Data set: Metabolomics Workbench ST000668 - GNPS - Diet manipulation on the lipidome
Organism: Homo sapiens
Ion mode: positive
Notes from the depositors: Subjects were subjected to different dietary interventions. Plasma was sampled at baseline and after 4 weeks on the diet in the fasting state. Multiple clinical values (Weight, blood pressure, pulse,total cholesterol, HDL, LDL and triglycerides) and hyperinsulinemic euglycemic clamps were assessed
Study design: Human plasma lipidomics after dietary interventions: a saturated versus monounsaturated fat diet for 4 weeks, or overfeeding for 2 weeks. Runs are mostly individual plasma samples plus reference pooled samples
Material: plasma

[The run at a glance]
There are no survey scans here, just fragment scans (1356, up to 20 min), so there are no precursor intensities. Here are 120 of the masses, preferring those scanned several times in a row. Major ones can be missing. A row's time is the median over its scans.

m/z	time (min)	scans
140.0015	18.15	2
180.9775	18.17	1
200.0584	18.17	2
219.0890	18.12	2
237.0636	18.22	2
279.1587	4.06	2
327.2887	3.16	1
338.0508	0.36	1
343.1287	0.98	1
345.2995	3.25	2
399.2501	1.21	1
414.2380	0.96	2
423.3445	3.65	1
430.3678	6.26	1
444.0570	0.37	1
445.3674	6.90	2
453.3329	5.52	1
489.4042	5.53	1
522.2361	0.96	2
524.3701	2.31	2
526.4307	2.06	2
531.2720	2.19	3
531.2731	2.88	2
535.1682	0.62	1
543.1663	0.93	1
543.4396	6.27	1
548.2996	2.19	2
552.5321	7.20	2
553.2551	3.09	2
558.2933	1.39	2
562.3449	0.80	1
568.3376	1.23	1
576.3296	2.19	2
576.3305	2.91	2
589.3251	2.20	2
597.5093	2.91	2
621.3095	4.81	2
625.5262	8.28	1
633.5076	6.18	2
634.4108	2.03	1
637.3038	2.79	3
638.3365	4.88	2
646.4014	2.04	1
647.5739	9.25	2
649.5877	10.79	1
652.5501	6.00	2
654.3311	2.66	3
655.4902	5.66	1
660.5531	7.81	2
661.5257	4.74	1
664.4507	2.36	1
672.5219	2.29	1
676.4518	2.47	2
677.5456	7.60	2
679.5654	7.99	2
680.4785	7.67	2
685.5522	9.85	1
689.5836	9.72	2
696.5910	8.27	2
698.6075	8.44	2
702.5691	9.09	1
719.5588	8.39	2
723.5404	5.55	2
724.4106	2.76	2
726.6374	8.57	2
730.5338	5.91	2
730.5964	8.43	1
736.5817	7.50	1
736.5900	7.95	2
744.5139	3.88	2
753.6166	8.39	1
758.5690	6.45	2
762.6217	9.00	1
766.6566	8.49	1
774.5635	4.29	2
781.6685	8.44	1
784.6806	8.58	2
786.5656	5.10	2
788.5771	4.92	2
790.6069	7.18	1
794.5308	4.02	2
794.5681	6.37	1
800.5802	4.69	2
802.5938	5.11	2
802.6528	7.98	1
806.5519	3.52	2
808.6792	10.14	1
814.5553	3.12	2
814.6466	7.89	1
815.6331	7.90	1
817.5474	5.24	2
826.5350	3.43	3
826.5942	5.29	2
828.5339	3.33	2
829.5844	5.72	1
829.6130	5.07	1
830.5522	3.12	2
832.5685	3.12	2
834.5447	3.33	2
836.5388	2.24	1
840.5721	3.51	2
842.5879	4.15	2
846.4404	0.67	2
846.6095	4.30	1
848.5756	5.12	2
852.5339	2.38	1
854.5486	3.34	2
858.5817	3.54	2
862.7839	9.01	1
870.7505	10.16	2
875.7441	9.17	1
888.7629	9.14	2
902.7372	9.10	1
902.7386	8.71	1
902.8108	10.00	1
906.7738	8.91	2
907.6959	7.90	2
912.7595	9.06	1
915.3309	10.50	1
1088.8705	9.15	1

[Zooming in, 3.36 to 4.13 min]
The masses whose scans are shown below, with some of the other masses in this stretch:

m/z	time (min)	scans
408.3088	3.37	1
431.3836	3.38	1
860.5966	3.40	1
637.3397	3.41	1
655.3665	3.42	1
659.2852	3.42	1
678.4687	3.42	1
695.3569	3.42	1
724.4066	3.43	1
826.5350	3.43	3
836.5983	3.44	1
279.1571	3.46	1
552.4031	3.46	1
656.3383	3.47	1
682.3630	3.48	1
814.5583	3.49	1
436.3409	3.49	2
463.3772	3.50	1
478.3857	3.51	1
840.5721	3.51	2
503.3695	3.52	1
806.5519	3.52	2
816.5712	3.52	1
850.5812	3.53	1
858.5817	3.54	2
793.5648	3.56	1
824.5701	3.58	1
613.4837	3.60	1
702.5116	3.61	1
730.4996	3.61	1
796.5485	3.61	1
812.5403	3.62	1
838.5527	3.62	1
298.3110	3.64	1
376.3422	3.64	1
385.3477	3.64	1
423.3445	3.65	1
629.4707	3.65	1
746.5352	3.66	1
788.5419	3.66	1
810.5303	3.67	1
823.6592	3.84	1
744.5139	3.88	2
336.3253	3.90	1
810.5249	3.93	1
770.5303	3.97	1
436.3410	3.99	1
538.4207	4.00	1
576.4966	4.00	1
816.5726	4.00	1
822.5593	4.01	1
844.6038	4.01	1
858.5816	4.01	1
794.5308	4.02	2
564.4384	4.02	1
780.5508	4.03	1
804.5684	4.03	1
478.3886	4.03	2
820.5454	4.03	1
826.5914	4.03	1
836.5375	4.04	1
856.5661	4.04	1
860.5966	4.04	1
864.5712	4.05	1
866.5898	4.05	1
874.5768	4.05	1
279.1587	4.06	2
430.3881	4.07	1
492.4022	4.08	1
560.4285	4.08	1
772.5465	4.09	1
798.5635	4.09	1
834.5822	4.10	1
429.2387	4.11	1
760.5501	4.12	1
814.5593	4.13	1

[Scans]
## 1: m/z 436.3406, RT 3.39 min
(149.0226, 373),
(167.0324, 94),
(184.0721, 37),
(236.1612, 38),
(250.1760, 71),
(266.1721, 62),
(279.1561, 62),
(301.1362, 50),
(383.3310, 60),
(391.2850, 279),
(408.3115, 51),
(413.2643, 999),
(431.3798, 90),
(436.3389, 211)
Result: Losses from the precursor: C2H7N to 391.2850. Tentative composition C26H46NO4+. A better scan would help confirm this. Some main peaks are unassigned, so the spectrum may be mixed.

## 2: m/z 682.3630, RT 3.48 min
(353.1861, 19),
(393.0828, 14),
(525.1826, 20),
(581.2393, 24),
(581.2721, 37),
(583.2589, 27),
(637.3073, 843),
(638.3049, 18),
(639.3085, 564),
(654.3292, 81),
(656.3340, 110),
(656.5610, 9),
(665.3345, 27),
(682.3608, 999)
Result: Losses from the precursor: C2H7N to 637.3073. Formula candidates: C44H48N3O4+, score 0.09. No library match.

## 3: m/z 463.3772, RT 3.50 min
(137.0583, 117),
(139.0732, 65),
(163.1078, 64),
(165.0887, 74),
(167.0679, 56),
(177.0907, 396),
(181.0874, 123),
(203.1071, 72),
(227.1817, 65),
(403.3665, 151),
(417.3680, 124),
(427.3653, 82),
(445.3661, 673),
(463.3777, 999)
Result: Losses from the precursor: H2O to 445.3661. Fragment formulas: 445.3661 C29H49O3+, 177.0907 C11H13O2+. Ion C29H51O4+, likely [M+H]+ of C29H50O4; structure open. (p = 0.78).
Chance of each structure for C29H50O4 [M+H]+: Alpha-Tocospiro A, CC(=O)C1(O)C(C)=C(C)C(=O)C12CCC(C)(CCCC(C)CCCC(C)CCCC(C)C)O2 0.19; CC(=O)C12OC(C)(CCCC(C)CCCC(C)CCCC(C)C)CCC1(O)C(=O)C(C)=C2C 0.06; Cc1c(C)c2c(c(C(O)O)c1O)CCC(C)(CCCC(C)CCCC(C)CCCC(C)C)O2 0.05; something else 0.70

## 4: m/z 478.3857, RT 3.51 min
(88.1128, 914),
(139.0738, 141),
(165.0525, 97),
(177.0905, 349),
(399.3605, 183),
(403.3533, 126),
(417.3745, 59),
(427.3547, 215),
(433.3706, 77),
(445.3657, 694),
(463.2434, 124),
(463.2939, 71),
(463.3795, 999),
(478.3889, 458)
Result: Losses from the precursor: C2H5NO2 to 403.3533. Tentative composition C29H52NO4+. A better scan would help confirm this.

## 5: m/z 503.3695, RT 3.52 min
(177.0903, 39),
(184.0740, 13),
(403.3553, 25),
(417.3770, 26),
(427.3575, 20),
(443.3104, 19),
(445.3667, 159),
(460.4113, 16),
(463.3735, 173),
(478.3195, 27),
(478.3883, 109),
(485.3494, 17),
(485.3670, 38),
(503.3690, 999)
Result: Fragments: 443.3104 C26H44NaO4+, 427.3575 C29H47O2+, 177.0903 C11H13O2+. Tentative composition C29H52NaO5+. (p = 0.57)

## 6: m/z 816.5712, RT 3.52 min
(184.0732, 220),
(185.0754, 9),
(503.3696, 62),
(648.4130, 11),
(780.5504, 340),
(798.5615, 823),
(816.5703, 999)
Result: Losses from the precursor: H2O to 798.5615, 2 H2O to 780.5504. No formula scored well. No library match.

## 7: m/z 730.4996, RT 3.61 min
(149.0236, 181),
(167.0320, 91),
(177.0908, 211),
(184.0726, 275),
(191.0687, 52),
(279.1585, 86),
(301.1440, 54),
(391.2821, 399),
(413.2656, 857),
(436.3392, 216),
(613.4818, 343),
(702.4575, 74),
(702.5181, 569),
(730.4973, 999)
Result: Fragments: 413.2656 C19H42O7P+, 391.2821 C24H39O4+, 177.0908 C11H13O2+, 149.0236 C8H5O3+. Tentatively the lipid PS 33:1 (C39H74NO10P, [M+H-H2O]+). (p = 0.58)

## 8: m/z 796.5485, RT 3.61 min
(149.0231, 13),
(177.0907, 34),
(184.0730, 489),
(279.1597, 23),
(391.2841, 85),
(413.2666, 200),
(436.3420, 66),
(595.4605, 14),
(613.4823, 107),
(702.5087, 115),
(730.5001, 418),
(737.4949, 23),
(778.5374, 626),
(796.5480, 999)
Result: Losses from the precursor: H2O to 778.5374. Fragment formulas: 778.5374 C44H77NO8P+, 730.5001 C39H73NO9P+, 702.5087 C38H73NO8P+, 391.2841 C24H39O4+. Ion C44H79NO9P+, likely [M+H]+ of C44H78NO9P; structure open. (p = 0.80)

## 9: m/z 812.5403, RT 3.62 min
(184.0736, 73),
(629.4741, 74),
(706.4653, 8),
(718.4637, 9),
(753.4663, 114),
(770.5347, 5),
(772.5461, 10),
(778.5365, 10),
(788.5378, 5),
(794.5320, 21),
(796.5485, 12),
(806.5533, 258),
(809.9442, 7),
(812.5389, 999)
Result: Losses from the precursor: C3H9N to 753.4663. Tentative composition C42H80NNaO10P+. (p = 0.85) Class: Glycerophospholipids. Another ion of the same compound would help confirm this.

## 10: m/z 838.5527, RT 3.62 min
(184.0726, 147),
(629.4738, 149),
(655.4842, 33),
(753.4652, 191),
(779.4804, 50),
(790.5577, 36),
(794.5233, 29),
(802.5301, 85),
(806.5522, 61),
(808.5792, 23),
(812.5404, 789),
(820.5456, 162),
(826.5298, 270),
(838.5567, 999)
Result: Losses from the precursor: H2O to 820.5456, 2 H2O to 802.5301. Likely the lipid PC 38:6;O2 (C46H80NO10P, [M+H]+). A better scan would help confirm this. (p = 0.71)

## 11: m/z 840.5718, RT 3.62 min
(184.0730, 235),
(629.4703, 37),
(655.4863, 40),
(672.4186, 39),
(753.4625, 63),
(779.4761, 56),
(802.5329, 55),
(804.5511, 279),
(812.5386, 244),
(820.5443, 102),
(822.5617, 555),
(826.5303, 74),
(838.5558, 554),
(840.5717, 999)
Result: Losses from the precursor: H2O to 822.5617, C2H4 to 812.5386, 2 H2O to 804.5511. Fragments: 822.5617 C46H81NO9P+, 812.5386 C44H79NO10P+, 804.5511 C46H79NO8P+, 672.4186 C35H63NO9P+, 655.4863 C34H72O9P+, 629.4703 C39H66O4P+. Tentatively the lipid PC 38:5;O2 (C46H82NO10P, [M+H]+). (p = 0.56)

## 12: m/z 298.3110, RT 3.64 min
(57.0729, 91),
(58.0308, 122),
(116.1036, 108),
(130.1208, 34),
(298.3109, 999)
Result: Tentative composition C19H40NO+.

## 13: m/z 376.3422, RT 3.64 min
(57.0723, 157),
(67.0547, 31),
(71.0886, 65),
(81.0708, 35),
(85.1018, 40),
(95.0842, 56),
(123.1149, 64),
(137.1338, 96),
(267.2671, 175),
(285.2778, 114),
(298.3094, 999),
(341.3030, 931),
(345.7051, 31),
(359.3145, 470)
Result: Assigned ions: 359.3145 C21H43O4+, 341.3030 C21H41O3+, 298.3094 C19H40NO+, 267.2671 C18H35O+. Ion formula C21H46NO4+; adduct and structure open. (p = 1.00)

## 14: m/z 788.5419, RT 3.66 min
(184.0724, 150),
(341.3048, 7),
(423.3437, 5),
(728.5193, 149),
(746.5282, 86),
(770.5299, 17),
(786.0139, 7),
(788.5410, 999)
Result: Losses from the precursor: H2O to 770.5299, C2H4O2 to 728.5193. Ion C42H79NO10P+, likely [M+H]+ of C42H78NO10P; structure open. (p = 0.74) Class: Glycerophospholipids.

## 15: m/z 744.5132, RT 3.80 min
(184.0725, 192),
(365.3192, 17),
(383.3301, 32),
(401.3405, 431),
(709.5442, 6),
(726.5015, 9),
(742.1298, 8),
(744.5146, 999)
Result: Peaks explained: 401.3405 C27H45O2+, 383.3301 C27H43O+. Ion C40H75NO9P+, likely [M+H]+ of C40H74NO9P; structure open. (p = 0.74)

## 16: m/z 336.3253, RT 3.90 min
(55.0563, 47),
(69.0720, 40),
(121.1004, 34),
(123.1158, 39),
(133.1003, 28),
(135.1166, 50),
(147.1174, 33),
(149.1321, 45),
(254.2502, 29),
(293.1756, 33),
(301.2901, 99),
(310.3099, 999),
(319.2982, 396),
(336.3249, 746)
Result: Losses from the precursor: NH3 to 319.2982. Ion formula C22H42NO+; adduct and structure open. A better scan would help confirm this. (p = 0.96)

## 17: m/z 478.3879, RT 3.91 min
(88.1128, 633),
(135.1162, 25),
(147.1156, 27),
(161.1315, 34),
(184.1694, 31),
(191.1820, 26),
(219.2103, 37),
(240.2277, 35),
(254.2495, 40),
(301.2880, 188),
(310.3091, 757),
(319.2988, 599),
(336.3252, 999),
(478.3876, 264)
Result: Assigned product ions: 336.3252 C22H42NO+, 319.2988 C22H39O+, 310.3091 C20H40NO+, 301.2880 C22H37+, 88.1128 C5H14N+. Ion formula C29H52NO4+; adduct and structure open. (p = 1.00)

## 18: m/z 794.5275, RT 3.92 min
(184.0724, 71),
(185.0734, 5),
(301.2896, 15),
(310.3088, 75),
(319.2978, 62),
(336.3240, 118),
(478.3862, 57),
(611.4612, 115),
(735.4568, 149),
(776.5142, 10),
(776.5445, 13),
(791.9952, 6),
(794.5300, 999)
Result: Losses from the precursor: C3H9N to 735.4568. Ion C42H78NNaO9P+, likely [M+Na]+ of C42H78NO9P; structure open. (p = 0.81)

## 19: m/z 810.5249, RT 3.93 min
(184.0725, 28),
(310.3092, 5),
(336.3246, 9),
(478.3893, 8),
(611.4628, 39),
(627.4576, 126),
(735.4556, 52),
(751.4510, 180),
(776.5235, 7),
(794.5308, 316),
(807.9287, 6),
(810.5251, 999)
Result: Losses from the precursor: C3H9N to 751.4510. Tentative composition C42H78NNaO10P+. Another ion of the same compound would help confirm this. (p = 0.67)

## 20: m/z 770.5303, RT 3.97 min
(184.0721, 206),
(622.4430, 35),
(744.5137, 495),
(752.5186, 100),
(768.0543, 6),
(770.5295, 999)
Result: Losses from the precursor: H2O to 752.5186. Peaks explained: 752.5186 C42H75NO8P+, 744.5137 C40H75NO9P+. Likely the lipid PC 34:4;O (C42H76NO9P, [M+H]+). (p = 0.72)

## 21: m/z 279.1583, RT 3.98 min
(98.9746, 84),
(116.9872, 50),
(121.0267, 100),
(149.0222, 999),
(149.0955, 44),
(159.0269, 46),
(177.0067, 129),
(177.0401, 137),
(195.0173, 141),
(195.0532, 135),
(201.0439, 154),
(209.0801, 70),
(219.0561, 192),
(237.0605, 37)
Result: Ion C16H23O4+, likely [M+H]+ of C16H22O4; structure open. A better scan would help confirm this. (p = 0.91)

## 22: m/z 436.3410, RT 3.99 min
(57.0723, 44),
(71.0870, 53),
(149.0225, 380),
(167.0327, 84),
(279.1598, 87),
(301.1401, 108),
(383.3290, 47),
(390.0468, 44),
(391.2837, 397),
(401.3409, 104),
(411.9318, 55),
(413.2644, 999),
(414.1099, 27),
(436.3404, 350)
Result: Losses from the precursor: C2H7N to 391.2837. Tentative composition C26H46NO4+. This spectrum alone may not be enough to confirm it. Some main peaks are unassigned, so the spectrum may be mixed.

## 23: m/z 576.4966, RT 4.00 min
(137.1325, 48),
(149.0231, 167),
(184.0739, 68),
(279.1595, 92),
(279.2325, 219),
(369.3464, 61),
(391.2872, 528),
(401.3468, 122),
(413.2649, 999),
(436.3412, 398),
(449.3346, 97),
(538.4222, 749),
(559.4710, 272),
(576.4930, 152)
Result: Losses from the precursor: NH3 to 559.4710. Ion formula C36H66NO4+; adduct and structure open. A better scan would help confirm this.

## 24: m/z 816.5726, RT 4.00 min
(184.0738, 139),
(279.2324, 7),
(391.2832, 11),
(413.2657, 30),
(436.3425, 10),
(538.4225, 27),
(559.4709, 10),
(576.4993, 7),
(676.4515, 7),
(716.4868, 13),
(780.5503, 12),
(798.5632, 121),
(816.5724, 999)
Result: Losses from the precursor: H2O to 798.5632. Tentative composition C44H83NO10P+. Another ion of the same compound would help confirm this. (p = 0.66)

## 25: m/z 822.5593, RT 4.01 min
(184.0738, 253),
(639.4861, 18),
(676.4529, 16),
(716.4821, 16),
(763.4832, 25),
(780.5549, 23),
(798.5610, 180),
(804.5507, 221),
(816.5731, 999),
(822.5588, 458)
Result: Losses from the precursor: H2O to 804.5507. Tentative composition C46H81NO9P+. A better scan would help confirm this.

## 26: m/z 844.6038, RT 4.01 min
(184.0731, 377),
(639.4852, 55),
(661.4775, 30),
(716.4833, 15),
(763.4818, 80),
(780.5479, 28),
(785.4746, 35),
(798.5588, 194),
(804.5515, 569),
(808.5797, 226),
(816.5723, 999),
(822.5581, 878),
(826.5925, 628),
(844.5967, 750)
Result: Losses from the precursor: H2O to 826.5925, C2H4 to 816.5723. No formula scored well. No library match.

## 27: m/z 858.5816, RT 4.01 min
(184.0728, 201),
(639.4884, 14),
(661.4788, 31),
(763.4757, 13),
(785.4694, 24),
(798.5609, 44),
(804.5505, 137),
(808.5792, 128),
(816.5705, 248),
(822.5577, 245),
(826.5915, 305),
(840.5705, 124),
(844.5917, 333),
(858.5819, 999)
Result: Losses from the precursor: H2O to 840.5705, C2H2O to 816.5705, 3 H2O to 804.5505, C2H4O2 to 798.5609. Assigned ions: 840.5705 C46H83NO10P+, 816.5705 C44H83NO10P+, 804.5505 C46H79NO8P+, 798.5609 C44H81NO9P+. Tentative composition C46H85NO11P+.

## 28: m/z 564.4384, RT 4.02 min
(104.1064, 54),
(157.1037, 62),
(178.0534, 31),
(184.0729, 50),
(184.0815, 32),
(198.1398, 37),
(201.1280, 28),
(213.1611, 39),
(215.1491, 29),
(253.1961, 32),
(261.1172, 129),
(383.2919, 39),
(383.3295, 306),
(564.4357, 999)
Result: By mass alone: 104.1064 C5H14NO+. Often a marker: 104.1064 (choline); isomers are possible. No formula scored well. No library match.

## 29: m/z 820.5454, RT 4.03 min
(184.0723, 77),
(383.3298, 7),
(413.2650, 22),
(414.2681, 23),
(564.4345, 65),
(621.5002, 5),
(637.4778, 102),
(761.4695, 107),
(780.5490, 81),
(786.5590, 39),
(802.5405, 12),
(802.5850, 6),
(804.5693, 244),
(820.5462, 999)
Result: Tentative composition C44H80NNaO9P+. (p = 0.77)

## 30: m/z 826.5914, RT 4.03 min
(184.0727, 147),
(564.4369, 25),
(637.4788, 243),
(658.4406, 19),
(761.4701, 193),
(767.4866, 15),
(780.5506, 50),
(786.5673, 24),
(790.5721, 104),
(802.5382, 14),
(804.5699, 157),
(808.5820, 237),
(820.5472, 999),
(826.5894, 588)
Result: Losses from the precursor: H2O to 808.5820, 2 H2O to 790.5721. No formula scored well. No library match.

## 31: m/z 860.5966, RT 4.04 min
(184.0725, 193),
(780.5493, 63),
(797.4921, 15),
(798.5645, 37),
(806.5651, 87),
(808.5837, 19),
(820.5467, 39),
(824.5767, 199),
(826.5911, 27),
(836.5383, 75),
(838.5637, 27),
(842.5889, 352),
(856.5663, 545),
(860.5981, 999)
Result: Losses from the precursor: H2O to 842.5889, 2 H2O to 824.5767, 3 H2O to 806.5651. No formula scored well. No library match.

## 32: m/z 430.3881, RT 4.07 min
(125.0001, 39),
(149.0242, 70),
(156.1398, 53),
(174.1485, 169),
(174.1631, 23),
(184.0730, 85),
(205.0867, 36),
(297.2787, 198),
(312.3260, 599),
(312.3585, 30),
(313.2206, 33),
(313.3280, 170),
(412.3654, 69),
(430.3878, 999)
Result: Tentative composition C25H52NO4+. A better scan would help confirm this. (p = 0.73)

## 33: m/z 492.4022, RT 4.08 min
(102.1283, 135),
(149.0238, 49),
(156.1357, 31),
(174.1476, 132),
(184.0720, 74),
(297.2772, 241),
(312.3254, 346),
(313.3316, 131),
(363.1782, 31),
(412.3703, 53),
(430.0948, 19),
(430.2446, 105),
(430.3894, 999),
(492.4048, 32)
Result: Tentative composition C30H54NO4+. This spectrum alone may not be enough to confirm it.

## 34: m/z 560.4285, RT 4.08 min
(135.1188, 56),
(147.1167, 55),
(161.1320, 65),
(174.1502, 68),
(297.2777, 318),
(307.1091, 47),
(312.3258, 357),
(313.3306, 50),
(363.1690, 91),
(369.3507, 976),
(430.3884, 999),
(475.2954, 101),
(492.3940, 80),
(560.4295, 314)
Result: Fragments: 430.3884 C25H52NO4+, 369.3507 C27H45+, 312.3258 C20H42NO+, 297.2777 C19H37O2+, 161.1320 C12H17+, 147.1167 C11H15+. Tentative composition C34H58NO5+. (p = 0.79).
Chance of each structure for C34H54O5 [M+NH4]+: CC(C)CCCC(C)C1CCC2C3CC=C4CC(OC(=O)CCC(=O)CCC(=O)O)CCC4(C)C3CCC12C 0.07; CC(C)CCCC(C)C1CCC2C3CC=C4CC(OC(=O)CC5OC(C)(C)OC5=O)CCC4(C)C3CCC12C 0.03; something else 0.90

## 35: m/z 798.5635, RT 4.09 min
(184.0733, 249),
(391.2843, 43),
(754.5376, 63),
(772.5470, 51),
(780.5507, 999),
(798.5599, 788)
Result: Losses from the precursor: H2O to 780.5507. Peaks explained: 780.5507 C44H79NO8P+, 772.5470 C42H79NO9P+, 754.5376 C42H77NO8P+, 391.2843 C24H39O4+. Ion C44H81NO9P+, likely [M+H]+ of C44H80NO9P; structure open. (p = 0.90)

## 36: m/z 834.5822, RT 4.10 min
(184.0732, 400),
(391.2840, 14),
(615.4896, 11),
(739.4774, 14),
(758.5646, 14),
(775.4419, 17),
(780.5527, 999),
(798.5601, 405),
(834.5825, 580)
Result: Losses from the precursor: 2 H2O to 798.5601, 3 H2O to 780.5527. No formula scored well. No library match.

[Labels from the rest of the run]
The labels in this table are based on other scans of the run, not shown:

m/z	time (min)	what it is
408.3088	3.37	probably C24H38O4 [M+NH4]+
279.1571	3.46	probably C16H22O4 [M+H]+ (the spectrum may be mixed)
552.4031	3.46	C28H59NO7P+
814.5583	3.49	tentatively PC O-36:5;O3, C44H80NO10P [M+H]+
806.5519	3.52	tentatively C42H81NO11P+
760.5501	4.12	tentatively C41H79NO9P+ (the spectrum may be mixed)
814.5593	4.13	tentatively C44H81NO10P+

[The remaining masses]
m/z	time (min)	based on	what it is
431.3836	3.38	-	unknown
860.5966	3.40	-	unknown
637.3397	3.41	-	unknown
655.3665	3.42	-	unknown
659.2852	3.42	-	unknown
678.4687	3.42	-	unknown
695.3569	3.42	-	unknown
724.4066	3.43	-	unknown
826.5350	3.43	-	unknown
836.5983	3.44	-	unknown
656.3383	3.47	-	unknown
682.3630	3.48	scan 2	unknown
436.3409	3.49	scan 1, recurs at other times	tentatively C26H46NO4+ (the spectrum may be mixed) (perhaps background, or a peak's tail)
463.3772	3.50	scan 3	probably C29H50O4 [M+H]+
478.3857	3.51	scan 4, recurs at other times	tentatively C29H52NO4+ (perhaps background, or a peak's tail)
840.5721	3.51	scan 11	tentatively PC 38:5;O2, C46H82NO10P [M+H]+
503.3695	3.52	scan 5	tentatively C29H52NaO5+
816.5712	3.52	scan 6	unknown
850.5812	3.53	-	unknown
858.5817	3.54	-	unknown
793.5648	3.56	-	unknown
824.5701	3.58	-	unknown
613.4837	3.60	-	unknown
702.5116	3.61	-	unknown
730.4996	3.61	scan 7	tentatively PS 33:1, C39H74NO10P [M+H-H2O]+
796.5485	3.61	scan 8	probably C44H78NO9P [M+H]+
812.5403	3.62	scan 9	tentatively C42H80NNaO10P+
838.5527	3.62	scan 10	likely PC 38:6;O2, C46H80NO10P [M+H]+
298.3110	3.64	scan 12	tentatively C19H40NO+
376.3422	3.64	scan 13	C21H46NO4+
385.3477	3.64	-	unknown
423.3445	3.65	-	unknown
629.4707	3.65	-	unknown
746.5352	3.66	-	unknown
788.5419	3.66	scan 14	probably C42H78NO10P [M+H]+
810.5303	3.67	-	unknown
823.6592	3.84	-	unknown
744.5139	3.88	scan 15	probably C40H74NO9P [M+H]+
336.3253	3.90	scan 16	probably C22H42NO+
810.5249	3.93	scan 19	tentatively C42H78NNaO10P+
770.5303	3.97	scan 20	likely PC 34:4;O, C42H76NO9P [M+H]+
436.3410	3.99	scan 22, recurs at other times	tentatively C26H46NO4+ (the spectrum may be mixed) (perhaps background, or a peak's tail)
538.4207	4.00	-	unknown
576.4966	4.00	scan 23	probably C36H66NO4+
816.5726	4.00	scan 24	tentatively C44H83NO10P+
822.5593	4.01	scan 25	tentatively C46H81NO9P+
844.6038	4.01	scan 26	unknown
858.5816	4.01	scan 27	tentatively C46H85NO11P+
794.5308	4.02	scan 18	probably C42H78NO9P [M+Na]+
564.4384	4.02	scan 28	unknown
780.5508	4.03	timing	probably [M+H-H2O]+ of the molecule that gives 798.5635 (C44H80NO9P)
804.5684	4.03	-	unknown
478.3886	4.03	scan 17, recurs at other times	C29H52NO4+ (perhaps background, or a peak's tail)
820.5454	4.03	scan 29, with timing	probably [M+Na]+ of the molecule that gives 798.5635 (C44H80NO9P)
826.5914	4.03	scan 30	unknown
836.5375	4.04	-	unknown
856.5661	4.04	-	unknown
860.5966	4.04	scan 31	unknown
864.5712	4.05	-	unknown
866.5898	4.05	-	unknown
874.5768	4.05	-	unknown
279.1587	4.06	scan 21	probably C16H22O4 [M+H]+
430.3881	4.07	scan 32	tentatively C25H52NO4+
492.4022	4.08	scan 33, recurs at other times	tentatively C30H54NO4+ (perhaps background, or a peak's tail)
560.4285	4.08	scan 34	tentatively C34H58NO5+
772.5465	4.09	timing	probably [M+H]+ of the molecule that gives 794.5308 (C42H78NO9P)
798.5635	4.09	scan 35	probably C44H80NO9P [M+H]+
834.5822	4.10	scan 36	unknown
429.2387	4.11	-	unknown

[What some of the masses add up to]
- At 4.02 min, 2 masses probably come from one molecule, C42H78NO9P: 794.5308 [M+Na]+ and 772.5465 [M+H]+.
- At 4.09 min, 3 masses probably come from one molecule, C44H80NO9P: 798.5635 [M+H]+, 820.5454 [M+Na]+ and 780.5508 [M+H-H2O]+.